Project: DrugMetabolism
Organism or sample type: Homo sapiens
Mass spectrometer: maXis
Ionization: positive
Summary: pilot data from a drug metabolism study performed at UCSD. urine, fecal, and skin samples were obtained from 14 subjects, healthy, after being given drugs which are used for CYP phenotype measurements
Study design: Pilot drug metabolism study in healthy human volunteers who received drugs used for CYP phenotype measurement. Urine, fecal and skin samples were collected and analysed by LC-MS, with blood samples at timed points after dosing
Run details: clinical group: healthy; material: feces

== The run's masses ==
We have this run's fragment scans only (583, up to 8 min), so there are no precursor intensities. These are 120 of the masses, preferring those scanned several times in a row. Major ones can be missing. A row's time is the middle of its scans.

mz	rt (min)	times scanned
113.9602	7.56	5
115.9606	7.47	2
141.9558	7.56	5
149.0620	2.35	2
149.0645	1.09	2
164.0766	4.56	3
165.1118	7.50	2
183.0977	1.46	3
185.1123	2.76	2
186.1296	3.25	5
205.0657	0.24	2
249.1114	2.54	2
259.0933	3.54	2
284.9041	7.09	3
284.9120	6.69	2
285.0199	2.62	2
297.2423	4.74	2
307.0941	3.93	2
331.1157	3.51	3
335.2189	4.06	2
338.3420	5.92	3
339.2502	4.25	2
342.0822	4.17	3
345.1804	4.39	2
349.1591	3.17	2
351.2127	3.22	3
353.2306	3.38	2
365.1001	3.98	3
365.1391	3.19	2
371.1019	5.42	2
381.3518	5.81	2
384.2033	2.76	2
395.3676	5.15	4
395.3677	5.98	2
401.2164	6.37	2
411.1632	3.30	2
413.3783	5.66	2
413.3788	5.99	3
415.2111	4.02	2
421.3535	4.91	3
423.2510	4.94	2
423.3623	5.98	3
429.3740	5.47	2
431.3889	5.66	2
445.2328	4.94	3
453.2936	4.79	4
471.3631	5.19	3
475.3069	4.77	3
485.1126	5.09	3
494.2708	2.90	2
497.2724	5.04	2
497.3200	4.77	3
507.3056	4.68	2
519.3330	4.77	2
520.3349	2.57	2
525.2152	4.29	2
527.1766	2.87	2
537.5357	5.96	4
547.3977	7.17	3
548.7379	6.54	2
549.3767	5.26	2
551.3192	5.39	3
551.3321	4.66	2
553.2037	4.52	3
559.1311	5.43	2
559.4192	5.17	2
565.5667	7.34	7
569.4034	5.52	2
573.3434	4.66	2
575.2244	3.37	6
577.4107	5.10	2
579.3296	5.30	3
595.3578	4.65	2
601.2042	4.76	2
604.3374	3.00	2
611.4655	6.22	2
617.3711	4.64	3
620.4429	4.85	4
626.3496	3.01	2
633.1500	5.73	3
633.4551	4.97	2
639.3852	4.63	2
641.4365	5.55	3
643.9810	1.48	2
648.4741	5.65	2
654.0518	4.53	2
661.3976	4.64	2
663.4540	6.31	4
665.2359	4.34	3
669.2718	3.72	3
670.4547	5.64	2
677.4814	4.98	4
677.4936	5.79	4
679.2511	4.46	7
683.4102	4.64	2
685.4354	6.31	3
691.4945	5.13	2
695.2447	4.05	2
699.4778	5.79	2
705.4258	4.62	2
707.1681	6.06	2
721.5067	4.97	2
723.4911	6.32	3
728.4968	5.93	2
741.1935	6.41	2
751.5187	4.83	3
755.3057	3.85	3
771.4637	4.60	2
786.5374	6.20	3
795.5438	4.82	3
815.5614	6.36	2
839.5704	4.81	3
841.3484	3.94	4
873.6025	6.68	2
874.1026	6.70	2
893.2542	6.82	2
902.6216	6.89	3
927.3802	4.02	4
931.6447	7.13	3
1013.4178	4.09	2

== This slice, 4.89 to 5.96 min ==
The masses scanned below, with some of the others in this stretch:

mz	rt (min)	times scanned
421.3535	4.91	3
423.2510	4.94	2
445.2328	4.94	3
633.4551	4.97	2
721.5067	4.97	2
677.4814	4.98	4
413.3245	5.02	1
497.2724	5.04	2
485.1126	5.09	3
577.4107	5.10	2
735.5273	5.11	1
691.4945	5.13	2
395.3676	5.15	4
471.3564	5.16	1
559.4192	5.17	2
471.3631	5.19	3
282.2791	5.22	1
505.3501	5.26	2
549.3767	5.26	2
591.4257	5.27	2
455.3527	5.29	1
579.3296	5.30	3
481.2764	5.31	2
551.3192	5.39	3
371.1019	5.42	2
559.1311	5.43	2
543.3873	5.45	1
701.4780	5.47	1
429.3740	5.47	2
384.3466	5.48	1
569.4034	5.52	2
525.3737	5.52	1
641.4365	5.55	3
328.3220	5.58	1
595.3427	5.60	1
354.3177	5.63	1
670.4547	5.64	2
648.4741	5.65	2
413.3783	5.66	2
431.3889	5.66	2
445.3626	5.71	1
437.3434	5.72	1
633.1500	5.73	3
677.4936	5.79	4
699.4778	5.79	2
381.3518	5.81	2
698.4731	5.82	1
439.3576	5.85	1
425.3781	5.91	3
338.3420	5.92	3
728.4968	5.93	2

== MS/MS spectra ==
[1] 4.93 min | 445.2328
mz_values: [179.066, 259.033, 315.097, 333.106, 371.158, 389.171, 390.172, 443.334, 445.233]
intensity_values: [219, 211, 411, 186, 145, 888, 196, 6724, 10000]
Best ion formula, uncertain: C20H39NaO7P+.

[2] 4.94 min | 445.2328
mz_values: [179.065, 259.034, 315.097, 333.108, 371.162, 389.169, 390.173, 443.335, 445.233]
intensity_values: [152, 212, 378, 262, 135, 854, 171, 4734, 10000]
Best ion formula, uncertain: C20H39NaO7P+.

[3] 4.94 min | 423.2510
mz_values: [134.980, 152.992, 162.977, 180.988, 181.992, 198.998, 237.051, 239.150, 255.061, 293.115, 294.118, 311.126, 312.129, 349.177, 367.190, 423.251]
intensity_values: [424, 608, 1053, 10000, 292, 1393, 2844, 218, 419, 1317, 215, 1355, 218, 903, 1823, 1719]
Likely dibutyl 2-dibutoxyphosphorylbutanedioate, CCCCOC(=O)CC(C(=O)OCCCC)P(=O)(OCCCC)OCCCC (C20H39O7P, [M+H]+). (p = 0.76).
Chance of each structure for C20H39O7P [M+H]+:
dibutyl 2-dibutoxyphosphorylbutanedioate, CCCCOC(=O)CC(C(=O)OCCCC)P(=O)(OCCCC)OCCCC (0.76)
other (0.24)
Peak assignments:
m/z 162.977 C4H4O5P+
m/z 180.988 C4H6O6P+
m/z 198.998 C4H8O7P+
m/z 237.051 C8H14O6P+
m/z 255.061 C8H16O7P+
m/z 293.115 C12H22O6P+
m/z 311.126 C12H24O7P+
m/z 349.177 C16H30O6P+ (loss of C4H10O)
m/z 367.190 C16H32O7P+ (loss of C4H8)
m/z 423.251 C20H40O7P+ precursor

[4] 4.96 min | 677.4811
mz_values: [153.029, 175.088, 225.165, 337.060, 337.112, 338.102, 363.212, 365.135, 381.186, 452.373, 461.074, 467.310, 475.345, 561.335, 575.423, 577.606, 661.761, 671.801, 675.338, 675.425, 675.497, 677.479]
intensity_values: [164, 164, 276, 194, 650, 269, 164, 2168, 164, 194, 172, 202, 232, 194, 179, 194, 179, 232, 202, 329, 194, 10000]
Best ion formula, uncertain: C34H70NaO11+. This ion alone may not settle the call.

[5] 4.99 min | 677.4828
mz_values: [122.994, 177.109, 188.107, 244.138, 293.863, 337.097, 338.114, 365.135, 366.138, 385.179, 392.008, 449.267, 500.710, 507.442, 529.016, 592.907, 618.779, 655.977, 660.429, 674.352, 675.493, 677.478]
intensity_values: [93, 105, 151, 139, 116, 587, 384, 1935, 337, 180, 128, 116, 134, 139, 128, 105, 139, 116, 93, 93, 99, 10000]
The ion is C34H70NaO11+. This ion alone may not settle the call.

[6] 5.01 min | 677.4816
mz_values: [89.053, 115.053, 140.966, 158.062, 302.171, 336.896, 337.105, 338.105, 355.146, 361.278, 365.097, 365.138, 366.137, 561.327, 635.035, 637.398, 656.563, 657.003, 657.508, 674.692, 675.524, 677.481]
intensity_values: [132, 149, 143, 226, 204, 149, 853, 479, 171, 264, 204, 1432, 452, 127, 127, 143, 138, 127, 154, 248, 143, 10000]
Best ion formula, uncertain: C34H70NaO11+. This ion alone may not settle the call.

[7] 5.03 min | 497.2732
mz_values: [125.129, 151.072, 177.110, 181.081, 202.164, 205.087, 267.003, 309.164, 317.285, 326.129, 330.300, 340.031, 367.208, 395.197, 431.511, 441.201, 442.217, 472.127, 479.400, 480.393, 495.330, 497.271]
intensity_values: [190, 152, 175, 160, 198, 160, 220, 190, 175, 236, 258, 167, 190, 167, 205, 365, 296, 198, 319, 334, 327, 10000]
The ion is C24H42NaO9+. This ion alone may not settle the call.

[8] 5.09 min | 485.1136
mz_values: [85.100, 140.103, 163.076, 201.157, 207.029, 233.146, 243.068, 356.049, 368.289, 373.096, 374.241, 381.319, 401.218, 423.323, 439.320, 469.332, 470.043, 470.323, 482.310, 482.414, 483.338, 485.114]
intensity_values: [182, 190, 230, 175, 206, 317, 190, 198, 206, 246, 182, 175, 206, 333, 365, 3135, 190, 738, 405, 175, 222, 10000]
Best ion formula, uncertain: C23H21F3N2NaO3S+. This ion alone may not settle the call.

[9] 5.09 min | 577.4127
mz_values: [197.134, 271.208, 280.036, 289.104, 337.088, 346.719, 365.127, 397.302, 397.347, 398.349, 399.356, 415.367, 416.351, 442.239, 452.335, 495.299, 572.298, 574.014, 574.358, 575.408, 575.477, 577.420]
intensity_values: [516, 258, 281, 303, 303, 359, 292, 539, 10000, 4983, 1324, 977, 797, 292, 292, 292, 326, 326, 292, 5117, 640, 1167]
Best ion formula, uncertain: C34H57O7+. This scan alone may not settle the call. (p = 0.76).
Chance of each structure for C34H56O7 [M+H]+:
CC1CCC2(CC3CC4C5CCC6CC(OC7OC(CO)C(O)C(O)C7O)CCC6(C)C5CCC4(C)C3C2C)OC1 (0.16)
CC(C)C(C)CCC(C)C1CCC2C3CC=C4CC(OC5OC(CO)C(O)C(O)C5O)CCC4(C)C3C(=O)CC12C (0.10)
other (0.74)
Peak assignments:
m/z 397.347 C28H45O+
m/z 399.356 C28H47O+

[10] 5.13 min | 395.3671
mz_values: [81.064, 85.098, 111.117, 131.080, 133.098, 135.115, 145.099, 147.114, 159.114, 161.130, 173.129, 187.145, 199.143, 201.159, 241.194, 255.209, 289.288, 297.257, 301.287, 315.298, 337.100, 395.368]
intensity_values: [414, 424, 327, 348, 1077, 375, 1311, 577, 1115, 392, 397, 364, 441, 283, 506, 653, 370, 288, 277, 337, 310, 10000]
Best ion formula, uncertain: C29H47+.

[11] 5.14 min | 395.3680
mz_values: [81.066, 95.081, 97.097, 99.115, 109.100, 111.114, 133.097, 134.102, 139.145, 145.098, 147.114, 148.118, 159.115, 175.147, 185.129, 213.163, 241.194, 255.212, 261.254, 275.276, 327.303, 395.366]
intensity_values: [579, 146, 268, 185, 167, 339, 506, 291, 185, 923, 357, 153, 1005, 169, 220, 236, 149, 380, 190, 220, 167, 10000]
Best ion formula, uncertain: C29H47+. This scan alone may not settle the call.

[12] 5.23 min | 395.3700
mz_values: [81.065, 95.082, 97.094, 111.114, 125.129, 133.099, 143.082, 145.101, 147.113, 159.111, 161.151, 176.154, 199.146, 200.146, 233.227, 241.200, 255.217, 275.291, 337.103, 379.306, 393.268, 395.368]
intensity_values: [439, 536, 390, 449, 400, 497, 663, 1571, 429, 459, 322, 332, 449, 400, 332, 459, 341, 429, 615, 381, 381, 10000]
Best ion formula, uncertain: C29H47+. This scan alone may not settle the call.

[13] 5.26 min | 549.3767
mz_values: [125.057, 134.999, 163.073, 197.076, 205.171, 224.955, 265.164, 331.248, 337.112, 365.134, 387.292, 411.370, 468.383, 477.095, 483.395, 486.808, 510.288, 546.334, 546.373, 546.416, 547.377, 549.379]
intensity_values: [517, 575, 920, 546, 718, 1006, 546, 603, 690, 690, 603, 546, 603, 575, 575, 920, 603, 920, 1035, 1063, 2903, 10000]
Best ion formula, uncertain: C32H53O7+. This scan alone may not settle the call.

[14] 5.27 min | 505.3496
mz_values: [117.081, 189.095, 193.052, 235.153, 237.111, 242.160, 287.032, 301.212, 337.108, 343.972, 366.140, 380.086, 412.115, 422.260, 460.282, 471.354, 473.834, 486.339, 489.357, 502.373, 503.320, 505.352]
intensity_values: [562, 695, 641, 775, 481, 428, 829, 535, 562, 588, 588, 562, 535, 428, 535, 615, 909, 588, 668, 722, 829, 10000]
Best ion formula, uncertain: C28H50NaO6+. This ion alone may not settle the call.

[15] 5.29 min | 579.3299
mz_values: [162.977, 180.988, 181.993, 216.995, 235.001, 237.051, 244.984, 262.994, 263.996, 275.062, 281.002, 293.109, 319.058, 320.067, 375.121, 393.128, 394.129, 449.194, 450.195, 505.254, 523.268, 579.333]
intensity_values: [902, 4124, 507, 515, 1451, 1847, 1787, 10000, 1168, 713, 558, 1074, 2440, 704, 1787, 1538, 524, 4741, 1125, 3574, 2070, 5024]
Best ion formula, uncertain: C28H52O10P+. (p = 0.67).
Peak assignments:
m/z 162.977 C4H4O5P+
m/z 180.988 C4H6O6P+
m/z 244.984 C8H6O7P+
m/z 281.002 C8H10O9P+
m/z 393.128 C16H26O9P+
m/z 449.194 C20H34O9P+
m/z 505.254 C24H42O9P+ (loss of C4H10O)
m/z 523.268 C24H44O10P+ (loss of C4H8)
m/z 579.333 C28H52O10P+ precursor

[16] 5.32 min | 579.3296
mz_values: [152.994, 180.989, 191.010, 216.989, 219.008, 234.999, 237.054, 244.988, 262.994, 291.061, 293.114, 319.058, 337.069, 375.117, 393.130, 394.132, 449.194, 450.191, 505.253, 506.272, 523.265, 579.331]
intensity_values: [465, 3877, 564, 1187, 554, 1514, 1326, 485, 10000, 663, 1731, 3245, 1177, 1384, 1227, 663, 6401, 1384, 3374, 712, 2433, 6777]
Best ion formula, uncertain: C28H52O10P+. (p = 0.67).
Peak assignments:
m/z 152.994 C3H6O5P+
m/z 180.989 C4H6O6P+
m/z 216.989 C7H6O6P+
m/z 237.054 C15H9O3+
m/z 291.061 C11H16O7P+
m/z 337.069 C12H18O9P+
m/z 393.130 C16H26O9P+
m/z 449.194 C20H34O9P+
m/z 505.253 C24H42O9P+ (loss of C4H10O)
m/z 523.265 C24H44O10P+ (loss of C4H8)
m/z 579.331 C28H52O10P+ precursor

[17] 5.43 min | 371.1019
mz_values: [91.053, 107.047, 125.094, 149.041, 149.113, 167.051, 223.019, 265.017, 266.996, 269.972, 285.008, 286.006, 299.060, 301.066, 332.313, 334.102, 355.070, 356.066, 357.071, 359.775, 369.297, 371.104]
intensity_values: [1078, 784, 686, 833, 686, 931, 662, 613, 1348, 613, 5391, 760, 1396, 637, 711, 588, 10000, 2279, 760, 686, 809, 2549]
Reads as siloxane background ion. (p = 0.95)

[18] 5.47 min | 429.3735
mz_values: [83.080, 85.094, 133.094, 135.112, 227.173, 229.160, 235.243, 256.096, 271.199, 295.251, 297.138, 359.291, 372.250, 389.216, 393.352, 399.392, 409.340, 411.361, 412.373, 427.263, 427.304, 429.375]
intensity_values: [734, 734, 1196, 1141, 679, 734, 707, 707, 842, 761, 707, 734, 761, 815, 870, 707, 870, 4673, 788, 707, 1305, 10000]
Best ion formula, uncertain: C29H49O2+.

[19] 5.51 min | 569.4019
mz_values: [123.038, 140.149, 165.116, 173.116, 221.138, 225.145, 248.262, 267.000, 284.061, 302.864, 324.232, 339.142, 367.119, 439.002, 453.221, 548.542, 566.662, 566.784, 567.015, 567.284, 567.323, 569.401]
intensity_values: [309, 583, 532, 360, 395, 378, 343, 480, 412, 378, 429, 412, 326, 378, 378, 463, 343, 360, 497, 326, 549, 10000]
Best ion formula, uncertain: C30H58NaO8+. This ion alone may not settle the call.

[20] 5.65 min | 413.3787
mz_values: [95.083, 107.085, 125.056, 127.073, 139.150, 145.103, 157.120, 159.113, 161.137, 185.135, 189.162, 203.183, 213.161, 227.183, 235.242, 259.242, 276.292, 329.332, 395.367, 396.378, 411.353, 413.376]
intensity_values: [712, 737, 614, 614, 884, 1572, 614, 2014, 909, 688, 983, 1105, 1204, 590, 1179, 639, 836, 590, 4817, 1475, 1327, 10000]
Best ion formula, uncertain: C29H49O+.

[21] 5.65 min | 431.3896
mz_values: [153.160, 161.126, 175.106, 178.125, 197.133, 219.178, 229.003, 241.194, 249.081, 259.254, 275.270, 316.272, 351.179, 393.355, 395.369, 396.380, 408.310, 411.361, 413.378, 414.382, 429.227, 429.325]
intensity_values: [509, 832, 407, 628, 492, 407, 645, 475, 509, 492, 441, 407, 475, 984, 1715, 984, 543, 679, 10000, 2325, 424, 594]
Best ion formula, uncertain: C29H51O2+. (p = 0.55).
Peak assignments:
m/z 197.133 C15H17+
m/z 275.270 C20H35+
m/z 395.369 C29H47+ (loss of 2 H2O)
m/z 413.378 C29H49O+ (loss of H2O)

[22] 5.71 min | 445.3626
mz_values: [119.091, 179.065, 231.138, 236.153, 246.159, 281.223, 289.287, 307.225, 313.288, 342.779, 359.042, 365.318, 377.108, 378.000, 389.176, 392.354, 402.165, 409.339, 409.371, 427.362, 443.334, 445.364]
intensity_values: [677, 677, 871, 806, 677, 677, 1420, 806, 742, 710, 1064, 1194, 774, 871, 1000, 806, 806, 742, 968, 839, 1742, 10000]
Best ion formula, uncertain: C29H49O3+. This scan alone may not settle the call.

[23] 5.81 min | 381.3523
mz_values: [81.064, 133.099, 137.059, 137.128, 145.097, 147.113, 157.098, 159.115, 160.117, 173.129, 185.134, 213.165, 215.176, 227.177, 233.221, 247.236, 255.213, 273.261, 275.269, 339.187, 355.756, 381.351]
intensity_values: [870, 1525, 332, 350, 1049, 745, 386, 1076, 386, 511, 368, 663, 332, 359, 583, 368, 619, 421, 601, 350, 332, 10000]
Best ion formula, uncertain: C28H45+. This scan alone may not settle the call.

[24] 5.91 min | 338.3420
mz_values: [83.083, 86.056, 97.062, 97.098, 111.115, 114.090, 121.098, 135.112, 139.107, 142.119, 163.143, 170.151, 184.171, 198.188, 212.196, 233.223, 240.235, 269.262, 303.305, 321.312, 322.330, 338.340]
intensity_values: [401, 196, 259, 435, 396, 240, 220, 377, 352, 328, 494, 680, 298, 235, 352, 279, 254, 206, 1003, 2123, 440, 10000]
Likely the lipid FA 22:1 amide (C22H43NO, [M+H]+).

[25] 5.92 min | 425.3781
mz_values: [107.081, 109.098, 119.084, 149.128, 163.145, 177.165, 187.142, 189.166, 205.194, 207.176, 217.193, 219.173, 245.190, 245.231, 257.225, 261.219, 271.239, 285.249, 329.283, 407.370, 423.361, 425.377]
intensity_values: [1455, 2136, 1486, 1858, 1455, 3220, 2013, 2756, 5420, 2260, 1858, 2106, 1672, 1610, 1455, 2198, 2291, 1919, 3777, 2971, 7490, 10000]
The ion is C30H49O+.

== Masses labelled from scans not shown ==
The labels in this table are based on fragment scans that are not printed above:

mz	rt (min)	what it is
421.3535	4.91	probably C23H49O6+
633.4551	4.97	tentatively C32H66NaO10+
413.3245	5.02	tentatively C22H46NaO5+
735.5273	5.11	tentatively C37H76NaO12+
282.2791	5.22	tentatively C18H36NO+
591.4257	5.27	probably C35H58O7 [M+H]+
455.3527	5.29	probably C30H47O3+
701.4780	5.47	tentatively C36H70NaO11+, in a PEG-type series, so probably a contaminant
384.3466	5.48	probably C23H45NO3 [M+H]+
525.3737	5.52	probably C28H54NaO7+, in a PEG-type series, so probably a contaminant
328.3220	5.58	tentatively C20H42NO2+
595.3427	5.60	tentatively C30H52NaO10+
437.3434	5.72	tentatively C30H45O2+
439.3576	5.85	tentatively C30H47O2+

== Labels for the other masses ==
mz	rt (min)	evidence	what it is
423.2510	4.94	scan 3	likely dibutyl 2-dibutoxyphosphorylbutanedioate, C20H39O7P [M+H]+, usually a lab contaminant
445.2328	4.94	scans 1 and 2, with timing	probably [M+Na]+ of the molecule that gives 423.2510 (likely dibutyl 2-dibutoxyphosphorylbutanedioate), usually a lab contaminant
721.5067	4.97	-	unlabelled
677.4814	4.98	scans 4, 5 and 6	tentatively C34H70NaO11+
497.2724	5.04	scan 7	probably C24H42NaO9+
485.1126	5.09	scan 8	tentatively C23H21F3N2NaO3S+
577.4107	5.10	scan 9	tentatively C34H57O7+
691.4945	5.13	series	likely an ethoxylated polymer, in a series 44.026 Da apart in neutral mass
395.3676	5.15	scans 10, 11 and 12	tentatively C29H47+
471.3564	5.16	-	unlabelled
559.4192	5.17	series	likely an ethoxylated polymer, in a series 44.026 Da apart in neutral mass
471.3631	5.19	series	likely an ethoxylated polymer, in a series 44.026 Da apart in neutral mass
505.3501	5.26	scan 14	tentatively C28H50NaO6+
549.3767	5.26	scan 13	tentatively C32H53O7+
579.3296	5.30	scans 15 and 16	tentatively C28H52O10P+
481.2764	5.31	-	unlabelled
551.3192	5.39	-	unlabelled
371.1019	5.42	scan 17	probably a siloxane background ion
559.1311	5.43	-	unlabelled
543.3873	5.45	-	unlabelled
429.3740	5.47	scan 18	tentatively C29H49O2+
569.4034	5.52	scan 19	tentatively C30H58NaO8+, in a PEG-type series, so probably a contaminant
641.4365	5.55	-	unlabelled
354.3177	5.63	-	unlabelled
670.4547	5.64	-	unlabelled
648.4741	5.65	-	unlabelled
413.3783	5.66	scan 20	tentatively C29H49O+
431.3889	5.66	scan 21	tentatively C29H51O2+
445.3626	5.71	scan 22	tentatively C29H49O3+
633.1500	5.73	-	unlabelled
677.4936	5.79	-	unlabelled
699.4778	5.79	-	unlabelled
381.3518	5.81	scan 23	tentatively C28H45+
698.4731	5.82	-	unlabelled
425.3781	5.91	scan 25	probably C30H49O+
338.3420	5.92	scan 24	likely FA 22:1 amide, C22H43NO [M+H]+, usually a lab contaminant
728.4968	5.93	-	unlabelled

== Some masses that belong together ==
- At 4.94 min, 2 masses probably come from one molecule, likely dibutyl 2-dibutoxyphosphorylbutanedioate (C20H39O7P), usually a lab contaminant: 423.2510 [M+H]+ and 445.2328 [M+Na]+.